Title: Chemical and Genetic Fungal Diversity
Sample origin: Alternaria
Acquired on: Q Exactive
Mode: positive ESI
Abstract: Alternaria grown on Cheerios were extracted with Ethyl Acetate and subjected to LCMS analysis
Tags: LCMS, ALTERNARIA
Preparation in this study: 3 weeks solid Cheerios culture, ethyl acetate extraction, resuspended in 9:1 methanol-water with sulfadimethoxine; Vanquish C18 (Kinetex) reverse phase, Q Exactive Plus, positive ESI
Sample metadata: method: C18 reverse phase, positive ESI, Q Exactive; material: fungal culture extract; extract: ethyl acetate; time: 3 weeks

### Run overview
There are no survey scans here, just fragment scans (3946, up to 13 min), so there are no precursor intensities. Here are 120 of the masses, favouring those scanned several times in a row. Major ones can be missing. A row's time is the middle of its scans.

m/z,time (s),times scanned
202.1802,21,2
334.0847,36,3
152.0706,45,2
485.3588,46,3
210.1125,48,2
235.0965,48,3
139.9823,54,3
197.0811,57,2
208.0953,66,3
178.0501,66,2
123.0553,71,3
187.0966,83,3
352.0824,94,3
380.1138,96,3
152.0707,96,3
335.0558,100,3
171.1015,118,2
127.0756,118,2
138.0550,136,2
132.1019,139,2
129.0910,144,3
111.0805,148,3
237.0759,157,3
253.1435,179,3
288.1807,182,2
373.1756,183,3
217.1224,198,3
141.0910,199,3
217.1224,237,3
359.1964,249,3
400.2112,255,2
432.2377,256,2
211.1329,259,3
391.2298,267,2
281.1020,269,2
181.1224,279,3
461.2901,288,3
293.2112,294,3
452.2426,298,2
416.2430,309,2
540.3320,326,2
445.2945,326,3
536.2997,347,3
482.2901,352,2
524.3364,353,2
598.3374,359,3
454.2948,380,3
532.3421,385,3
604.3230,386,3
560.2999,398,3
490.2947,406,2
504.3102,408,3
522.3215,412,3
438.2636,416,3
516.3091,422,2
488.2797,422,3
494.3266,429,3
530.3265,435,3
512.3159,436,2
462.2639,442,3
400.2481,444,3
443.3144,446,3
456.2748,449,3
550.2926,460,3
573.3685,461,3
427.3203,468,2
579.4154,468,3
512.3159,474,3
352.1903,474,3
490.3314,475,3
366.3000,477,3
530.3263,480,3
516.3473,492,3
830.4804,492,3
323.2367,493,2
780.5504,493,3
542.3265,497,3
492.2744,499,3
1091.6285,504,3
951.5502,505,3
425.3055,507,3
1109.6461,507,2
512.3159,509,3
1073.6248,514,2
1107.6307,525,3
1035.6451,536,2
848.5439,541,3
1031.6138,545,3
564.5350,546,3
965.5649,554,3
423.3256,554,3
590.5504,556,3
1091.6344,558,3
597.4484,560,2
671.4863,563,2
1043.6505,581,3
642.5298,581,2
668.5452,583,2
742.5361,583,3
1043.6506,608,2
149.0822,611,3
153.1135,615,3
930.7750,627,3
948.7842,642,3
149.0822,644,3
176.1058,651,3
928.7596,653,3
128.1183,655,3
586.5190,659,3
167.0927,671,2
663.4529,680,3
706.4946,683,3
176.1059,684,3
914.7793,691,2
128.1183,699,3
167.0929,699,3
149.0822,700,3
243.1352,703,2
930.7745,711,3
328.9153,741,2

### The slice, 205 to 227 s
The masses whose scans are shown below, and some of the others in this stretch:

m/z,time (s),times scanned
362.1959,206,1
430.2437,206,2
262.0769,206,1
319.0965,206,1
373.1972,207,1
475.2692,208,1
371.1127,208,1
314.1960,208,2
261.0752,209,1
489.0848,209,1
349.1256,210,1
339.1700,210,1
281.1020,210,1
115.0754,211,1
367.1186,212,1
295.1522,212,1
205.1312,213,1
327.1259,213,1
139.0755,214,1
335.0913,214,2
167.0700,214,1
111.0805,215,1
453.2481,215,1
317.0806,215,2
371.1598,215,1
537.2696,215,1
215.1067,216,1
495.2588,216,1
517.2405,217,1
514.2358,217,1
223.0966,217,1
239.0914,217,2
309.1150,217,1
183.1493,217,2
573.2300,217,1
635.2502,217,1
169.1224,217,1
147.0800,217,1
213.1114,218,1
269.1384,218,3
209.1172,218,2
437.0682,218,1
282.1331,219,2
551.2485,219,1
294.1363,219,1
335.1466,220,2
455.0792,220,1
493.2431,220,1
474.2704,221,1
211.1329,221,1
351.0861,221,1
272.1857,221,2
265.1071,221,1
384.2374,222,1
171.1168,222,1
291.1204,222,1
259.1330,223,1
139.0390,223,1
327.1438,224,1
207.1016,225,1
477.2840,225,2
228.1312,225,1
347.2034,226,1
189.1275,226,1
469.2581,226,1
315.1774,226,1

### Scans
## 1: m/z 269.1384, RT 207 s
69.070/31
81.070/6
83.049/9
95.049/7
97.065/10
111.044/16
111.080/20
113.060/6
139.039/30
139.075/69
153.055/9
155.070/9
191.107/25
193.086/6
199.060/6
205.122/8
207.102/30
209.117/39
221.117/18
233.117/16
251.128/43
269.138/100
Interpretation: Assigned product ions: 251.128 C14H19O4+, 209.117 C12H17O3+, 139.075 C8H11O2+. Composition C14H21O5+; not identified further. (p = 0.99)

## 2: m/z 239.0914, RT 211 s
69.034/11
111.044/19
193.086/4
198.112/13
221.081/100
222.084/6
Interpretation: Fragments: 221.081 C12H13O4+, 111.044 C6H7O2+. Composition C12H15O5+; not identified further. (p = 1.00)

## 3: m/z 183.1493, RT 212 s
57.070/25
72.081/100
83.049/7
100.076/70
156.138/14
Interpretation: Fragment formulas: 156.138 C9H18NO+, 100.076 C5H10NO+, 72.081 C4H10N+, 57.070 C4H9+. Composition C10H19N2O+; not identified further. (p = 1.00)

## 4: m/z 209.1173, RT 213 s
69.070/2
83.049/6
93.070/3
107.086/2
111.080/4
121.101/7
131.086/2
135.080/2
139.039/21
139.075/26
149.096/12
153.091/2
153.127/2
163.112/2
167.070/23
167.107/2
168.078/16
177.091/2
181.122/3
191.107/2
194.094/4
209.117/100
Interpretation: Assigned ions: 167.070 C9H11O3+, 139.075 C8H11O2+, 139.039 C7H7O3+. Composition C12H17O3+; not identified further. Possibly formed in the source. (p = 1.00)

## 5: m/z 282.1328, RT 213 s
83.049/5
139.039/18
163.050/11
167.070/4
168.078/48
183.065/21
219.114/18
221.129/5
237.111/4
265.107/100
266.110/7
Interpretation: Fragment formulas: 265.107 C14H17O5+, 183.065 C9H11O4+, 139.039 C7H7O3+, 83.049 C5H7O+. Ion C14H20NO5+, likely [M+NH4]+ of C14H16O5; structure open. (p = 0.95).
Chance of each structure for C14H16O5 [M+NH4]+: COc1cc(C(C)C2OC(=O)C=C2C)oc(=O)c1C (48%); Infectopyrone, COc1cc(C(C)=CC(C)=CC(=O)O)oc(=O)c1C (3%); none of these (49%)

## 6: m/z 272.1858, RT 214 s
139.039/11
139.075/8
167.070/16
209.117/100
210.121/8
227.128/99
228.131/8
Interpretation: Fragment formulas: 227.128 C12H19O4+, 209.117 C12H17O3+. Ion C14H26NO4+, likely [M+NH4]+ of C14H22O4; structure open. (p = 0.95)

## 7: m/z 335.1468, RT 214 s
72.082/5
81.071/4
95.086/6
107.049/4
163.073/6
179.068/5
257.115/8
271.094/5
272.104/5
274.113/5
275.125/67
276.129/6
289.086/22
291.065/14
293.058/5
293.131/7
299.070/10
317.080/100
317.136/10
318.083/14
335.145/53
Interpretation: Mass differences fit C2H4O2 to 275.125. Fragment formulas: 317.136 C16H22NaO5+, 275.125 C14H20NaO4+, 257.115 C14H18NaO3+. Best ion formula, uncertain: C16H24NaO6+.

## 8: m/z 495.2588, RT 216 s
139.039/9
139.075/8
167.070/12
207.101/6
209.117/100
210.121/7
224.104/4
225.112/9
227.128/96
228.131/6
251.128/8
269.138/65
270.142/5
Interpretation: Candidate ion formulas, none certain: C26H39O9+ 0.83. If C26H39O9+: fragment formulas: 269.138 C14H21O5+, 227.128 C12H19O4+, 225.112 C12H17O4+, 209.117 C12H17O3+, 167.070 C9H11O3+, 139.039 C7H7O3+. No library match.

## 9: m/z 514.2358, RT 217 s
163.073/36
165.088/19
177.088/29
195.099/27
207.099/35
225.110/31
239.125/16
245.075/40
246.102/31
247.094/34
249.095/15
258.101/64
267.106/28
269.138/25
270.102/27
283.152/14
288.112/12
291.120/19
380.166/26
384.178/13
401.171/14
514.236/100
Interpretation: No confident formula. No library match.

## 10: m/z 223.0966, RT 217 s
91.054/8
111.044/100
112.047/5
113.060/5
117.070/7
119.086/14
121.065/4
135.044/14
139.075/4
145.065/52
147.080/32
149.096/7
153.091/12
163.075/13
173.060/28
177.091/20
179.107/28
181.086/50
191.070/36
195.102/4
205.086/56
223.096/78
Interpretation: Assigned product ions: 205.086 C12H13O3+, 111.044 C6H7O2+. Composition C12H15O4+; not identified further. (p = 1.00)

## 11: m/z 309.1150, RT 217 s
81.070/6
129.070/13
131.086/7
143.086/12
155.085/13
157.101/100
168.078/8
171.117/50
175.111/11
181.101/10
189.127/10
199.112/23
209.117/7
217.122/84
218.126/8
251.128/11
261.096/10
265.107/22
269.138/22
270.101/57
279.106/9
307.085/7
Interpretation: By mass alone: 171.117 C13H15+, 157.101 C12H13+, 155.085 C12H11+, 143.086 C11H11+, 129.070 C10H9+. No confident formula. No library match.

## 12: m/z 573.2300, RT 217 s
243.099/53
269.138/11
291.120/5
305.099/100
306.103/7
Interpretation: Ion C28H38NaO11+, likely [M+Na]+ of C28H38O11; structure open. This ion alone may not settle the call. (p = 0.72)

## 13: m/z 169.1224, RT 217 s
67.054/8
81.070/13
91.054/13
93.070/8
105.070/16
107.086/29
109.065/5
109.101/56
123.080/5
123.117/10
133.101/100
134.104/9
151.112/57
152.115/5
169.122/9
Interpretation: Fragments: 151.112 C10H15O+, 109.101 C8H13+, 107.086 C8H11+, 105.070 C8H9+. Ion C10H17O2+, likely [M+H]+ of C10H16O2; structure open. (p = 0.94)

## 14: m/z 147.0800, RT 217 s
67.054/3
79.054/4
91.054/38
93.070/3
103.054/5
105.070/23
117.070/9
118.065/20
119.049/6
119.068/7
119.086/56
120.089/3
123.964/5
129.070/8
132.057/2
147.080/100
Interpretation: Assigned product ions: 119.086 C9H11+, 91.054 C7H7+. Composition C10H11O+; not identified further. (p = 1.00)

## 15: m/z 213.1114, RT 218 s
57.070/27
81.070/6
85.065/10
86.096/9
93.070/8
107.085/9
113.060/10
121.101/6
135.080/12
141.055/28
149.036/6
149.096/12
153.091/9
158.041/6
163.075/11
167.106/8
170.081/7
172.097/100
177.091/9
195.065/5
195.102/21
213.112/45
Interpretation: Mass differences fit H2O to 195.102, CH2O2 + H2O to 149.096. Fragments: 195.102 C11H15O3+, 163.075 C10H11O2+, 149.096 C10H13O+, 141.055 C7H9O3+, 135.080 C9H11O+, 57.070 C4H9+. Ion C11H17O4+, likely [M+H]+ of C11H16O4; structure open. (p = 0.91)

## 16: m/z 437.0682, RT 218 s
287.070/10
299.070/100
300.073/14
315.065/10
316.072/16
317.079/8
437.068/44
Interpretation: Candidate ion formulas, none certain: C15H21N2O9S2+ 0.37. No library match.

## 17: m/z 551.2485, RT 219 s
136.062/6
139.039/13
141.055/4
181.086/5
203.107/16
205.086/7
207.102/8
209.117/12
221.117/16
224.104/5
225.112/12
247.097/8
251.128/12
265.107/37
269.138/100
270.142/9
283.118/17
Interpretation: Elutes with scan 12, and the two masses fit one molecule, C28H38O11, as [M+Na]+ there and [M+H]+ here. That would make the ion C28H39O11+.

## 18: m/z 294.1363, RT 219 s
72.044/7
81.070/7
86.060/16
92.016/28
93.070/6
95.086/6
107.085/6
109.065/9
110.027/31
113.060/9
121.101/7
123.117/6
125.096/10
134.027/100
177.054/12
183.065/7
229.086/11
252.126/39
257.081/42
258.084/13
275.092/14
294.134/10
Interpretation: Mass differences fit C2H2O to 252.126. By mass alone: 125.096 C8H13O+, 113.060 C6H9O2+, 109.065 C7H9O+, 86.060 C4H8NO+, 72.044 C3H6NO+. No confident formula. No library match.

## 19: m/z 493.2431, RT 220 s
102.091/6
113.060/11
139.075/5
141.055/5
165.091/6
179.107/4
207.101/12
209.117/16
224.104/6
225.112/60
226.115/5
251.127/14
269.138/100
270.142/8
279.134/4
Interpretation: Assigned ions: 269.138 C14H21O5+, 251.127 C14H19O4+, 225.112 C12H17O4+, 209.117 C12H17O3+. Best ion formula, uncertain: C26H37O9+. (p = 0.81)

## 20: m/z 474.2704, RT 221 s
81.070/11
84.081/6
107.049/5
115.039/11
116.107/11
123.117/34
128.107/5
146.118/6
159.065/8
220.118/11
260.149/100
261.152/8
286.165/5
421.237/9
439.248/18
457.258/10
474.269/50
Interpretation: Ion C23H40NO9+, likely [M+H]+ of C23H39NO9; structure open. This scan alone may not settle the call. (p = 0.83).
Chance of each structure for C23H39NO9 [M+H]+: COC(=O)CCC(=O)OCCOCCN1C(C)(C)CC(OC(=O)CCC(=O)OC)CC1(C)C (in silico) (18%); none of these (82%)

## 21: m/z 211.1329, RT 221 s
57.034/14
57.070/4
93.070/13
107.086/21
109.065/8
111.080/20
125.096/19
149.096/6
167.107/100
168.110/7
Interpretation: Assigned ions: 167.107 C10H15O2+, 111.080 C7H11O+, 107.086 C8H11+. Composition C12H19O3+; not identified further. (p = 1.00)

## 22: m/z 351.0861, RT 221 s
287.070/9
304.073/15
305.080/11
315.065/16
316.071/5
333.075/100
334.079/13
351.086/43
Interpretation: Ion C20H15O6+, likely [M+H]+ of C20H14O6; structure open. (p = 0.88).
Chance of each structure for C20H14O6 [M+H]+: 4,7,8,9,10-pentahydroxy-8,9-dihydro-7H-perylen-3-one, O=C1C=Cc2c3ccc(O)c4c3c(c3ccc(O)c1c23)C(O)C(O)C4O (23%); Stemphyltoxin II, O=C1CCC2(O)c3c(ccc(O)c31)-c1ccc(O)c3c1C2C1OC1C3=O (20%); Alteichin, O=C1CC(O)C2c3c(ccc(O)c31)-c1ccc(O)c3c1C2(O)C=CC3=O (16%); none of these (41%)

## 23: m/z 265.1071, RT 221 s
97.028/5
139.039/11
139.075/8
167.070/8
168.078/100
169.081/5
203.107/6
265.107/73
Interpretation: Assigned ions: 203.107 C13H15O2+, 167.070 C9H11O3+, 139.075 C8H11O2+, 139.039 C7H7O3+. Composition C14H17O5+; not identified further. (p = 0.99)

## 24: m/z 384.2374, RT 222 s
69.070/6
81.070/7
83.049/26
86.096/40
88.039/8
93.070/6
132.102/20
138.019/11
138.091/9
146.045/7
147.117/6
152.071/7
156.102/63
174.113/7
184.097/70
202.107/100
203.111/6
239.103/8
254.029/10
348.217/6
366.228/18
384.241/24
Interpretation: Mass differences fit H2O to 366.228. Assigned ions: 202.107 C9H16NO4+, 184.097 C9H14NO3+, 156.102 C8H14NO2+, 86.096 C5H12N+. Best ion formula, uncertain: C20H34NO6+. (p = 0.68)

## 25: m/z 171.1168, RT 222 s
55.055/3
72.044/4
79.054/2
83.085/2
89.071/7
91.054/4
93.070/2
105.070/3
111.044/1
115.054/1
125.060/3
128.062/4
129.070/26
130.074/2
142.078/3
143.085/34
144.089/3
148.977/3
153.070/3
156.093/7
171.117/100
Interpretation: Peaks explained: 143.085 C11H11+, 129.070 C10H9+. Composition C13H15+; not identified further. (p = 0.99)

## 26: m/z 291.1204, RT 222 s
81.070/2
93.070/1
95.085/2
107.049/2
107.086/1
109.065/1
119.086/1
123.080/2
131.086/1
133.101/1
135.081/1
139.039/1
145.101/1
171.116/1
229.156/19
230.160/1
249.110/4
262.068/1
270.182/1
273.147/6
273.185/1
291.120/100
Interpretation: Mass differences fit C2H2O to 249.110. Best ion formula, uncertain: C14H20NaO5+. This scan alone may not settle the call.

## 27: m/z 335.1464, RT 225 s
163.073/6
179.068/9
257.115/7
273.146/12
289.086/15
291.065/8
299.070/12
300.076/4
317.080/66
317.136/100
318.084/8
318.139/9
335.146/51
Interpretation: Assigned product ions: 317.136 C16H22NaO5+, 273.146 C15H22NaO3+, 257.115 C14H18NaO3+, 179.068 C8H12NaO3+. Ion C16H24NaO6+, likely [M+Na]+ of C16H24O6; structure open. (p = 0.96)

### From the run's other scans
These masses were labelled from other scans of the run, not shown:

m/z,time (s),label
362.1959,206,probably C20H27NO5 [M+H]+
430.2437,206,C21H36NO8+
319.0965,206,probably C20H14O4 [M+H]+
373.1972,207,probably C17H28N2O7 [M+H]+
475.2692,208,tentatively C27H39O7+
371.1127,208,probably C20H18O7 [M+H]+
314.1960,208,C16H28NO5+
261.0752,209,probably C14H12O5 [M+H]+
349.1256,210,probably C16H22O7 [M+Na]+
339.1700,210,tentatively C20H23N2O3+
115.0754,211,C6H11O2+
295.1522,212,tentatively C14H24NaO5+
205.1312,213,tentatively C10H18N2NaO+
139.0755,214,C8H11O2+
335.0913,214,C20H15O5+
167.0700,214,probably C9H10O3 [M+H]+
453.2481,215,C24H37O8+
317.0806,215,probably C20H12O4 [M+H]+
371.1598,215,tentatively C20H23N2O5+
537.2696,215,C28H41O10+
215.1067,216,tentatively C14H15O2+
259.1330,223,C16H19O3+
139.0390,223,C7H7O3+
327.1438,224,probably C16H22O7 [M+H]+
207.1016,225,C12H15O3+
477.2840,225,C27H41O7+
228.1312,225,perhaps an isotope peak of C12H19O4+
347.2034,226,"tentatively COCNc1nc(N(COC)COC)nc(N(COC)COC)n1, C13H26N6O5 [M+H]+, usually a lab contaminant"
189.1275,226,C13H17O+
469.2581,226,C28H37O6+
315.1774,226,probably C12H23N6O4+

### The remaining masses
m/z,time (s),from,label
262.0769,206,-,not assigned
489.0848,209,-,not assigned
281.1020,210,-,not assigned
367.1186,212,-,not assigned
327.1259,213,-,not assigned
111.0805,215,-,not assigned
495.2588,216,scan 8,not assigned
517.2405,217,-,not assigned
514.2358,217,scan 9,not assigned
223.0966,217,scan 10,C12H15O4+
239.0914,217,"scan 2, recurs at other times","C12H15O5+ (perhaps background, or a peak's tail)"
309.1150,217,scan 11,not assigned
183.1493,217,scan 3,C10H19N2O+
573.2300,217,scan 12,probably C28H38O11 [M+Na]+
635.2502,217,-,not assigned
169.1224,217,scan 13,probably C10H16O2 [M+H]+
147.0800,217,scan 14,C10H11O+
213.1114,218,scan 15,probably C11H16O4 [M+H]+
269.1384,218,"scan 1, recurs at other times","C14H21O5+ (perhaps background, or a peak's tail)"
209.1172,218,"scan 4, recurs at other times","C12H17O3+ (perhaps background, or a peak's tail)"
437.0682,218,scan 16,not assigned
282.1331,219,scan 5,probably C14H16O5 [M+NH4]+
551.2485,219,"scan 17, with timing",probably [M+H]+ of the molecule that gives 573.2300 (C28H38O11)
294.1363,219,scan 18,not assigned
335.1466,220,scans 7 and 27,probably C16H24O6 [M+Na]+
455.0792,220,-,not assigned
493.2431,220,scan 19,tentatively C26H37O9+
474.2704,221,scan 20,probably C23H39NO9 [M+H]+
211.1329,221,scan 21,C12H19O3+
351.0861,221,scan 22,probably C20H14O6 [M+H]+
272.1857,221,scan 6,probably C14H22O4 [M+NH4]+
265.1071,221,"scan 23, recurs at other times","C14H17O5+ (perhaps background, or a peak's tail)"
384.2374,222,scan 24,tentatively C20H34NO6+
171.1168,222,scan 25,C13H15+
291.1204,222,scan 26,tentatively C14H20NaO5+

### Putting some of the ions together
- At 217 s, 2 masses probably come from one molecule, C28H38O11: 573.2300 [M+Na]+ and 551.2485 [M+H]+.